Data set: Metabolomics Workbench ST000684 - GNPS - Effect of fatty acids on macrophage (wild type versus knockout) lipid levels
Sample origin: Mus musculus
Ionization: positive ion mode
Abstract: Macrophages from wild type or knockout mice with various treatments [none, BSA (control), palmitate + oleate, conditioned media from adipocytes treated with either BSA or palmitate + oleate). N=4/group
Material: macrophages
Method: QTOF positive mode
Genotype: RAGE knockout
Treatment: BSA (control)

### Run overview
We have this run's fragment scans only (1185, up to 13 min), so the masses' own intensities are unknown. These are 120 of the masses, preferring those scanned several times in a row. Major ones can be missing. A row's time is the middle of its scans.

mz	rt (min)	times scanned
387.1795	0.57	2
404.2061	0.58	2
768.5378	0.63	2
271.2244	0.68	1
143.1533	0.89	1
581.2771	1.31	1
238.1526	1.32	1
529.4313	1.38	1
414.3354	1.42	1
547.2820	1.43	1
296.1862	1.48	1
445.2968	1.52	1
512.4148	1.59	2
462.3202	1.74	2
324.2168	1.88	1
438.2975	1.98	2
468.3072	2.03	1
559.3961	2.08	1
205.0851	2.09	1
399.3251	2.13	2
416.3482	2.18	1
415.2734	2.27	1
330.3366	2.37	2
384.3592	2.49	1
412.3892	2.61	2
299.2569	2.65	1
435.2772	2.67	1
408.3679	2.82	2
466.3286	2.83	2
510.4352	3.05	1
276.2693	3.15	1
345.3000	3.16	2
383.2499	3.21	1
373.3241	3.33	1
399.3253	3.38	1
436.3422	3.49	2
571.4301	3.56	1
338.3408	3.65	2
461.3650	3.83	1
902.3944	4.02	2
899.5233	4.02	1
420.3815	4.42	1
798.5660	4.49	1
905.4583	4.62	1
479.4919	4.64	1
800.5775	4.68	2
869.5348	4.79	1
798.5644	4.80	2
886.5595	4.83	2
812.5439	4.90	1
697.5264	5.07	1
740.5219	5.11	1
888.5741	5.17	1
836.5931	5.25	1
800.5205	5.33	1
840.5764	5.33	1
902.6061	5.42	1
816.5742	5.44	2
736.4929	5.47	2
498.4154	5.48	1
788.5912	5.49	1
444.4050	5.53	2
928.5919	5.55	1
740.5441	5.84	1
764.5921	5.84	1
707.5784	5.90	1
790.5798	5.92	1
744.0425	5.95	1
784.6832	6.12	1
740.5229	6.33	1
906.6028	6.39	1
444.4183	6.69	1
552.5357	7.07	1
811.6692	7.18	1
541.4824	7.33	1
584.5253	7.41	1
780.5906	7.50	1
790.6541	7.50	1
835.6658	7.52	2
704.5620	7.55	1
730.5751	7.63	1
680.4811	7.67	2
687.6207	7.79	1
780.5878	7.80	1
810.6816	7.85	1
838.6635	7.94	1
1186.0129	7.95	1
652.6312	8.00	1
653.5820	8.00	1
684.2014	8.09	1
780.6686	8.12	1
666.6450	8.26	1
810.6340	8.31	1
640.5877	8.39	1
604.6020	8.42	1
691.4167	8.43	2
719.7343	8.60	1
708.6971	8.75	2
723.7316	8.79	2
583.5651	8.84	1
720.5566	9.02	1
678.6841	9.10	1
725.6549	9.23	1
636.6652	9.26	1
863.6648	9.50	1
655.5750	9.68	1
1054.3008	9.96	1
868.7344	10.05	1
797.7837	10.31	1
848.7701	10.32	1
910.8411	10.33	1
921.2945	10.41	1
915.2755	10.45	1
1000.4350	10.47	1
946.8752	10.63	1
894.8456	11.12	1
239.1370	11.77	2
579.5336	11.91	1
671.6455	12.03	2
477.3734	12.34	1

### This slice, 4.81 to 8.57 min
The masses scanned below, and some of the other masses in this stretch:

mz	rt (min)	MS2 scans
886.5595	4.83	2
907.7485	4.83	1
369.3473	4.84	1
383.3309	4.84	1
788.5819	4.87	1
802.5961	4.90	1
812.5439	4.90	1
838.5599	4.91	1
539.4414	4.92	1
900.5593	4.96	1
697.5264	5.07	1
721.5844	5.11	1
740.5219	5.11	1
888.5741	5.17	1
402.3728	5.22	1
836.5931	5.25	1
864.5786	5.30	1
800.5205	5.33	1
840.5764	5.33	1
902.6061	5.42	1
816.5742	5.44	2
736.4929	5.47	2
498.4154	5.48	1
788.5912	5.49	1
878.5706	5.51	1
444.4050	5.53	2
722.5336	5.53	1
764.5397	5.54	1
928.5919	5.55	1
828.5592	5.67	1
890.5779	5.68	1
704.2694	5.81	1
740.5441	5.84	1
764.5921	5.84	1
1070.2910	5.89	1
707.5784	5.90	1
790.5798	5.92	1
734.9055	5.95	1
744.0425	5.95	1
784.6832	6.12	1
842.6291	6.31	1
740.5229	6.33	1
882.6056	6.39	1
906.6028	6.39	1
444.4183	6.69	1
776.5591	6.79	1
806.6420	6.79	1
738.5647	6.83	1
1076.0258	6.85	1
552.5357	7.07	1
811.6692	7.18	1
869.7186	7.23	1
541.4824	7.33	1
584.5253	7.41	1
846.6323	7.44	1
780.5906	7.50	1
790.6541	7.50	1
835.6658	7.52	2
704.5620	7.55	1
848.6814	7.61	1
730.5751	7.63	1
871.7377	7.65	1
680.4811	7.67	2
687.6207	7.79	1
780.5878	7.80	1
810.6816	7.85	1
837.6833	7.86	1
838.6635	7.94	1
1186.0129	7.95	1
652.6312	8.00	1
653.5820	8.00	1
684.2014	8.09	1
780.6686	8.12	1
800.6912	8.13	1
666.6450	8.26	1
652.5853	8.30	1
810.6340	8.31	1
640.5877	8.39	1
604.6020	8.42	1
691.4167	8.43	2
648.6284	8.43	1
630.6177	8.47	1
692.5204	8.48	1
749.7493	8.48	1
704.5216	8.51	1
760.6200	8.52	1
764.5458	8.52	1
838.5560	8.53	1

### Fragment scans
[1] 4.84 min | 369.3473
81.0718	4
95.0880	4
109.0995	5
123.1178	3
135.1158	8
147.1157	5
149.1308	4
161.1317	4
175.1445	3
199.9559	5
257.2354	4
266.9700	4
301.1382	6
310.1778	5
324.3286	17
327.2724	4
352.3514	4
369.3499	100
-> Low-mass fragments fit 161.1317 C12H17+, 147.1157 C11H15+, 135.1158 C10H15+. No formula scored well. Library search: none.

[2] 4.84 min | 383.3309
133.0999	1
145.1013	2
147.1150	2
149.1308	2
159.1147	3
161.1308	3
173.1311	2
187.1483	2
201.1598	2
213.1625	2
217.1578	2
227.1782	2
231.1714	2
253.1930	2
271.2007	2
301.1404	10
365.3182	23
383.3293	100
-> Ion formula C27H43O+; adduct and structure open.
Peak assignments: 145.1013 C11H13+; 187.1483 C14H19+; 213.1625 C16H21+; 217.1578 C15H21O+; 227.1782 C17H23+; 365.3182 C27H41+ loss of H2O; 383.3293 C27H43O+ (precursor)
Ranked candidates for C27H42O [M+H]+: 7-dehydrodesmosterol, CC(C)=CCCC(C)C1CCC2C3=CC=C4CC(O)CCC4(C)C3CCC21C (0.31); C=C(C)CC=CC(C)C1CCC2C3CC=C4CC(O)CCC4(C)C3CCC12C (0.18); CC(C)=CCCC(C)C1CCC2C3=CC=C4CCCC(O)C4(C)C3CCC21C (0.04); other (0.47)

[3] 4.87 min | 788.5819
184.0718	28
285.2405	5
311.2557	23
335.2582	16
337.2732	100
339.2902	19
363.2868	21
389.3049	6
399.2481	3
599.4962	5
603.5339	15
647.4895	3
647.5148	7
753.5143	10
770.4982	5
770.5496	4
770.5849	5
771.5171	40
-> Tentative composition C43H83NO9P+.
Peak assignments: 285.2405 C17H33O3+; 335.2582 C21H35O3+; 337.2732 C21H37O3+; 339.2902 C21H39O3+; 363.2868 C23H39O3+; 389.3049 C25H41O3+; 603.5339 C39H71O4+; 647.5148 C40H72O4P+

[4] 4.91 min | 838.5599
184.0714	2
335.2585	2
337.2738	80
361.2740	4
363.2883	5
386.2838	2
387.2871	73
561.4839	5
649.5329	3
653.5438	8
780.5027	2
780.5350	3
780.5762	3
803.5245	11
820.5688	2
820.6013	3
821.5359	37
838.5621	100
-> Ion formula C46H81NO10P+; adduct and structure open.
Peak assignments: 337.2738 C21H37O3+; 361.2740 C23H37O3+; 363.2883 C23H39O3+; 387.2871 C25H39O3+; 561.4839 C36H65O4+; 803.5245 C46H76O9P+ loss of H2O + NH3; 821.5359 C46H78O10P+ loss of NH3; 838.5621 C46H81NO10P+ (precursor)

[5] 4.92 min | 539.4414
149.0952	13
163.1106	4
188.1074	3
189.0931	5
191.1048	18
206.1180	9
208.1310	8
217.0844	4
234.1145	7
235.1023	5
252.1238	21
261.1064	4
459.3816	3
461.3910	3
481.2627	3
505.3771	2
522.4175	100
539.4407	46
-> Tentative composition C31H59N2O5+.
Peak assignments: 149.0952 C10H13O+; 163.1106 C11H15O+; 206.1180 C12H16NO2+; 252.1238 C13H18NO4+; 522.4175 C31H56NO5+ loss of NH3; 539.4407 C31H59N2O5+ (precursor)

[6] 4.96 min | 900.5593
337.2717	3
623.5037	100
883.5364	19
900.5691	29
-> Ion C47H83NO13P+, likely [M+NH4]+ of C47H79O13P; structure open.
Peak assignments: 883.5364 C47H80O13P+ loss of NH3

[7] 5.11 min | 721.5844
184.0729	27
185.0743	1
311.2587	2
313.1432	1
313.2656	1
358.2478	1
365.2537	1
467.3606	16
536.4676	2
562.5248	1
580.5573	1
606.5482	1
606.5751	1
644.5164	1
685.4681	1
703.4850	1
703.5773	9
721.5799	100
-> Formula C39H81N2O7P ([M+H]+), rings plus double bonds: 1. No structure assigned.
Peak assignments: 184.0729 C5H15NO4P+; 311.2587 C19H35O3+; 467.3606 C23H52N2O5P+; 606.5482 C38H72NO4+; 703.5773 C39H80N2O6P+ loss of H2O; 721.5799 C39H82N2O7P+ (precursor)

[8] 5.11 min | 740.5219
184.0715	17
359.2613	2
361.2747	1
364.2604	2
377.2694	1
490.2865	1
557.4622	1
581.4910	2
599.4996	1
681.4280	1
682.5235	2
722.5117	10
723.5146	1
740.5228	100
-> Tentative composition C41H75NO8P+.

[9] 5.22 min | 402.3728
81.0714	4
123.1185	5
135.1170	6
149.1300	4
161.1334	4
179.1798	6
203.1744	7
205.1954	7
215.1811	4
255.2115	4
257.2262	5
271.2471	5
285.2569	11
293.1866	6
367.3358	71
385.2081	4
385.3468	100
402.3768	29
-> Tentative composition C27H48NO+. Class: Steroids and steroid derivatives.
Peak assignments: 135.1170 C10H15+; 179.1798 C13H23+; 205.1954 C15H25+; 257.2262 C19H29+; 285.2569 C21H33+; 367.3358 C27H43+ loss of H2O + NH3; 385.3468 C27H45O+ loss of NH3; 402.3768 C27H48NO+ (precursor)

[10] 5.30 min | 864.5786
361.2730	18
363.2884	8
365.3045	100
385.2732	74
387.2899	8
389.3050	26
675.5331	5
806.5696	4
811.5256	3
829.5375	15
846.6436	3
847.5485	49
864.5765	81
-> Tentative composition C48H83NO10P+.
Peak assignments: 361.2730 C23H37O3+; 363.2884 C23H39O3+; 365.3045 C23H41O3+; 385.2732 C25H37O3+; 387.2899 C25H39O3+; 389.3050 C25H41O3+; 806.5696 C46H81NO8P+ loss of C2H2O2; 829.5375 C48H78O9P+ loss of H2O + NH3; 847.5485 C48H80O10P+ loss of NH3; 864.5765 C48H83NO10P+ (precursor)

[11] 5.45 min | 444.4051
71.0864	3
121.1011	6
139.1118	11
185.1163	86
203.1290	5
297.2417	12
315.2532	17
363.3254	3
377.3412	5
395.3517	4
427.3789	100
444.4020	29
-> Ion formula C26H54NO4+; adduct and structure open. Class: Fatty Acyls.
Peak assignments: 121.1011 C9H13+; 139.1118 C9H15O+; 185.1163 C10H17O3+; 315.2532 C18H35O4+; 377.3412 C25H45O2+; 427.3789 C26H51O4+ loss of NH3; 444.4020 C26H54NO4+ (precursor)

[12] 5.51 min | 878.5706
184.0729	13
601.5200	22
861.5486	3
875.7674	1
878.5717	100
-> Ion formula C45H85NO13P+; adduct and structure open.
Peak assignments: 184.0729 C5H15NO4P+; 601.5200 C39H69O4+; 861.5486 C45H82O13P+ loss of NH3; 878.5717 C45H85NO13P+ (precursor)

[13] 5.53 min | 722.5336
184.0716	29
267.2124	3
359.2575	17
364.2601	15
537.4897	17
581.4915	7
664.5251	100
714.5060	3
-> Tentative composition C38H77NO9P+.
Peak assignments: 359.2575 C23H35O3+; 364.2601 C18H39NO4P+; 581.4915 C32H70O6P+; 664.5251 C36H75NO7P+ loss of C2H2O2

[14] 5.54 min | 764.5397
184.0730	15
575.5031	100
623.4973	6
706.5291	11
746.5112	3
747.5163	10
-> phosphatidylglycerol (or its isomer BMP); PG 34:2; C40H75O10P; [M+NH4]+.
Peak assignments: 575.5031 C37H67O4+; 623.4973 C34H72O7P+; 747.5163 C40H76O10P+ loss of NH3

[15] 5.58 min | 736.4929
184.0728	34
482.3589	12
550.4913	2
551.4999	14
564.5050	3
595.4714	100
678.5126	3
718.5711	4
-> Ion formula C41H71NO8P+; adduct and structure open.
Peak assignments: 184.0728 C5H15NO4P+; 482.3589 C24H53NO6P+; 551.4999 C35H67O4+; 595.4714 C39H63O4+

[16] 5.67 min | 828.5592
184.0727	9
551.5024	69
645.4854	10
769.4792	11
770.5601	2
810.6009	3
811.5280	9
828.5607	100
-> Level 3: PI 32:0 | C41H79O13P | [M+NH4]+. Only the total of carbons and double bonds is known.
Peak assignments: 551.5024 C35H67O4+; 645.4854 C36H70O7P+; 811.5280 C41H80O13P+ loss of NH3; 828.5607 C41H83NO13P+ (precursor)

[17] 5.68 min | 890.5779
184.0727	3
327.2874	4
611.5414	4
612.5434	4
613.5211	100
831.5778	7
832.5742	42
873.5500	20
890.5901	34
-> Ion formula C46H85NO13P+; adduct and structure open. Class: Glycerophospholipids.
Peak assignments: 327.2874 C20H39O3+; 612.5434 C37H75NO3P+; 873.5500 C46H82O13P+ loss of NH3

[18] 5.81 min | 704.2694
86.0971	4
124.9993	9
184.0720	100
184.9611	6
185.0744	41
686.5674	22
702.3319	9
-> Tentative formulas, best first: C36H42ClF3N3O6+ 0.84. If right, neutral C36H41ClF3N3O6, [M+H]+. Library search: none.

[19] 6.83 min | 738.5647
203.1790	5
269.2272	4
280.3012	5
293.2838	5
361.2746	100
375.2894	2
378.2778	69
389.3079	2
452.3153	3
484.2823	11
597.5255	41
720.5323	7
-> Tentative formulas, best first: C46H76NO6+ 0.39. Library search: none.

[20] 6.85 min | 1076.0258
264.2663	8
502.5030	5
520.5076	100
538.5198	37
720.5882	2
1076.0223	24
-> Ion formula C68H135N2O6+; adduct and structure open. Some main peaks are unassigned, so the spectrum may be mixed.

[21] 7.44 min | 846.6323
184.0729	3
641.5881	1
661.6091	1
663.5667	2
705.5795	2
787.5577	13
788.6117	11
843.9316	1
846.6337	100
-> Ion C48H90NNaO7P+, likely [M+Na]+ of C48H90NO7P; structure open. Class: Glycerophospholipids.
Peak assignments: 787.5577 C45H81NaO7P+ loss of C3H9N; 846.6337 C48H90NNaO7P+ (precursor)

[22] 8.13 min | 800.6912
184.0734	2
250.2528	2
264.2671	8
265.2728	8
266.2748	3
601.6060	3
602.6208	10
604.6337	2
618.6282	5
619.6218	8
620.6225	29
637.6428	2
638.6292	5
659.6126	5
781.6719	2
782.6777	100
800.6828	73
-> Tentative composition C47H92NO8+. What was isolated is the M+2 isotope of that ion.

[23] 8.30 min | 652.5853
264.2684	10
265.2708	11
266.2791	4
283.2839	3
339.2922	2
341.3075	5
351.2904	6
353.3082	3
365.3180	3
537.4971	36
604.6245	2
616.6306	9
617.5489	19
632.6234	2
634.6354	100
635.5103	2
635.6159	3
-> Ion formula C40H78NO5+; adduct and structure open. A better scan would help confirm this. Some main peaks are unassigned, so the spectrum may be mixed.

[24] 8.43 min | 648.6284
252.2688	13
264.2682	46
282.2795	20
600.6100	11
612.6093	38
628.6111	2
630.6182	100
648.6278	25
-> Lipid: Cer 18:1;O2/24:1 (C42H81NO3, [M+H]+).
Peak assignments: 252.2688 C17H34N+; 264.2682 C18H34N+; 282.2795 C18H36NO+; 600.6100 C41H78NO+ loss of CH4O2; 612.6093 C42H78NO+ loss of 2 H2O; 630.6182 C42H80NO2+ loss of H2O; 648.6278 C42H82NO3+ (precursor)

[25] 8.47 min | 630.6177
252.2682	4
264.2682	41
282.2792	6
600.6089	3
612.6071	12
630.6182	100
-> Appears at about the same time as scan 24, and the two masses fit one molecule, C42H81NO3, as [M+H]+ there and [M+H-H2O]+ here. That would make the ion C42H80NO2+.
Peak assignments: 252.2682 C17H34N+; 264.2682 C18H34N+; 282.2792 C18H36NO+; 600.6089 C41H78NO+ loss of CH2O; 612.6071 C42H78NO+ loss of H2O; 630.6182 C42H80NO2+ (precursor)

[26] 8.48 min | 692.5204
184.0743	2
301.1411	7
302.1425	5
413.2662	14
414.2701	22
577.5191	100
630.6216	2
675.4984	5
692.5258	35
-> Tentative composition C37H75NO8P+. Class: Glycerophospholipids.
Peak assignments: 301.1411 C11H26O7P+; 413.2662 C19H42O7P+; 675.4984 C37H72O8P+ loss of NH3; 692.5258 C37H75NO8P+ (precursor)

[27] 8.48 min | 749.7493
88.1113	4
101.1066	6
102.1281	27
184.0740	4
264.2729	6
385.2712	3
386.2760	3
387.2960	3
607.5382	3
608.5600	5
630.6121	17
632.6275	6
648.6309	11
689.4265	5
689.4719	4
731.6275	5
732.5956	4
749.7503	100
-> Low-mass fragments fit 102.1281 C6H16N+, 101.1066 C5H13N2+, 88.1113 C5H14N+. No formula scored well. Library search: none.

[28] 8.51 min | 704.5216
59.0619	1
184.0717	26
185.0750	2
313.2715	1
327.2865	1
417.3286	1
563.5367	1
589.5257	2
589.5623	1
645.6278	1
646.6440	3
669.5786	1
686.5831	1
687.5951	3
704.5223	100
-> Level 3: PC 30:1 | C38H74NO8P | [M+H]+.
Peak assignments: 313.2715 C19H37O3+; 704.5223 C38H75NO8P+ (precursor)

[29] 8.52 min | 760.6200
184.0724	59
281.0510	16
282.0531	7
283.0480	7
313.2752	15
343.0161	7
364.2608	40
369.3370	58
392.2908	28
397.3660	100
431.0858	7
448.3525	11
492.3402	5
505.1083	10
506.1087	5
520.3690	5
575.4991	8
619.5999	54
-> Ion formula C43H87NO7P+; adduct and structure open.
Peak assignments: 184.0724 C5H15NO4P+; 313.2752 C22H35N+•; 364.2608 C18H39NO4P+; 369.3370 C23H45O3+; 392.2908 C20H43NO4P+; 397.3660 C25H49O3+; 448.3525 C24H51NO4P+; 619.5999 C41H79O3+

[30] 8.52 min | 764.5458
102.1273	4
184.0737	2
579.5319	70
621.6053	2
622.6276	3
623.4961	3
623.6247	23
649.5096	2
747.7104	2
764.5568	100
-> phosphatidylserine; PS 34:0; C40H78NO10P; [M+H]+.
Peak assignments: 102.1273 C6H16N+; 579.5319 C37H71O4+

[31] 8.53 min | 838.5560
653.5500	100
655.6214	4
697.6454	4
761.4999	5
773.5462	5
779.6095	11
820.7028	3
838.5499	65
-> Level 3: PS 40:5 | C46H80NO10P | [M+H]+.

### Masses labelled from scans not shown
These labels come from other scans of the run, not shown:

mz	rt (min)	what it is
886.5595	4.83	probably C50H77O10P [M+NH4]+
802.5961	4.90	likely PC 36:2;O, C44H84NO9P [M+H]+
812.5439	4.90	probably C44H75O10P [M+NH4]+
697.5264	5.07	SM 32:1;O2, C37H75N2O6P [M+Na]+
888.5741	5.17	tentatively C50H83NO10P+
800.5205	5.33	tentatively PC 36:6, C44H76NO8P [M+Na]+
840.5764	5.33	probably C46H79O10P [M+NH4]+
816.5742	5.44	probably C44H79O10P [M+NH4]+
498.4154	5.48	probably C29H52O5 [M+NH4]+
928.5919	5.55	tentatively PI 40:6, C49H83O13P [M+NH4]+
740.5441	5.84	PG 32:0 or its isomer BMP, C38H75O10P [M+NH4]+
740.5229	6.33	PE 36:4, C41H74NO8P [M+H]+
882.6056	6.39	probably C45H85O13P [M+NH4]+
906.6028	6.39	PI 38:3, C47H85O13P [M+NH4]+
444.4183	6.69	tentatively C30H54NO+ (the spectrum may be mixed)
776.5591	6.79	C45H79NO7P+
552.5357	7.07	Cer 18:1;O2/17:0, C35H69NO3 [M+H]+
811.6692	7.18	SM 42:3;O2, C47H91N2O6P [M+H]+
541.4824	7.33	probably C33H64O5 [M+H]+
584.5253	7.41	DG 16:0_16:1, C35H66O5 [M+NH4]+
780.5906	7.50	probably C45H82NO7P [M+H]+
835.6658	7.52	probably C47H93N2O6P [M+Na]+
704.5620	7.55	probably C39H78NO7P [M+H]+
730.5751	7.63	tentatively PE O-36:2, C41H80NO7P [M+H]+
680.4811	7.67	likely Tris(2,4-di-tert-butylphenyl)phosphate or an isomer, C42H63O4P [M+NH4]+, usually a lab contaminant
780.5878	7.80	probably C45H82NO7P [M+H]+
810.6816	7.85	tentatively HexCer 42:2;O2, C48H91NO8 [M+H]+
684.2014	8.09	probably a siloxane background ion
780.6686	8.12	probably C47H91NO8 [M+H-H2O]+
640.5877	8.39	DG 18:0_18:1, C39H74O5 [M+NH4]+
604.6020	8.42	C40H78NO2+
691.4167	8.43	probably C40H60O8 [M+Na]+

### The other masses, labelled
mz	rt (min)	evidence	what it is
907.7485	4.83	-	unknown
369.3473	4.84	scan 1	unknown
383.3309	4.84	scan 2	C27H43O+
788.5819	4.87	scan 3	tentatively C43H83NO9P+
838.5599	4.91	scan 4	C46H81NO10P+
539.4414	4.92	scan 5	tentatively C31H59N2O5+
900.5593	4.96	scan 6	probably C47H79O13P [M+NH4]+
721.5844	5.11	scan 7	probably C39H81N2O7P [M+H]+
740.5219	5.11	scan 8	tentatively C41H75NO8P+
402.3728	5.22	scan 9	tentatively C27H48NO+
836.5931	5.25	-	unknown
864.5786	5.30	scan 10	tentatively C48H83NO10P+
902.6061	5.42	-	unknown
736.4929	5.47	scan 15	C41H71NO8P+
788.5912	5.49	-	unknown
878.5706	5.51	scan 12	C45H85NO13P+
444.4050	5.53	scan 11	C26H54NO4+
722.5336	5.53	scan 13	tentatively C38H77NO9P+
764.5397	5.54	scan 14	PG 34:2 or its isomer BMP, C40H75O10P [M+NH4]+
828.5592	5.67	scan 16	PI 32:0, C41H79O13P [M+NH4]+
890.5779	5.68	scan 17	C46H85NO13P+
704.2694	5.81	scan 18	unknown
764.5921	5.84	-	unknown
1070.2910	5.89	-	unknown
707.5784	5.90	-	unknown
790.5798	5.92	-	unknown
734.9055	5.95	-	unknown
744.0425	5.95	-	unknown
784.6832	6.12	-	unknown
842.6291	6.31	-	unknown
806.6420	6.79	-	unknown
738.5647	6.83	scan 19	unknown
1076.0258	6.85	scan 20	probably C68H135N2O6+ (the spectrum may be mixed)
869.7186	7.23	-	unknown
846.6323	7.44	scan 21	probably C48H90NO7P [M+Na]+
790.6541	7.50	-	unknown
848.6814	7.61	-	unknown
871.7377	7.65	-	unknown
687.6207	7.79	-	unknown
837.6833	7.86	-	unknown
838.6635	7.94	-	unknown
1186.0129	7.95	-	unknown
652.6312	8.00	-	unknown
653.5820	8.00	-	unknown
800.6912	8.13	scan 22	perhaps an isotope peak of C47H92NO8+
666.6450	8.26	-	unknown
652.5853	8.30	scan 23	probably C40H78NO5+ (the spectrum may be mixed)
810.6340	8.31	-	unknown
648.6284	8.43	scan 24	Cer 18:1;O2/24:1, C42H81NO3 [M+H]+
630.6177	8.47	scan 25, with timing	probably [M+H-H2O]+ of the molecule that gives 648.6284 (Cer 18:1;O2/24:1)
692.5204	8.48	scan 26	tentatively C37H75NO8P+
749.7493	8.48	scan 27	unknown
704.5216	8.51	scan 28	PC 30:1, C38H74NO8P [M+H]+
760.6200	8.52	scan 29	C43H87NO7P+
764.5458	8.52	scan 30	PS 34:0, C40H78NO10P [M+H]+
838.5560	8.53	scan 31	PS 40:5, C46H80NO10P [M+H]+

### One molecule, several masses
- At 8.43 min, 2 masses probably come from one molecule, Cer 18:1;O2/24:1 (C42H81NO3): 648.6284 [M+H]+ and 630.6177 [M+H-H2O]+.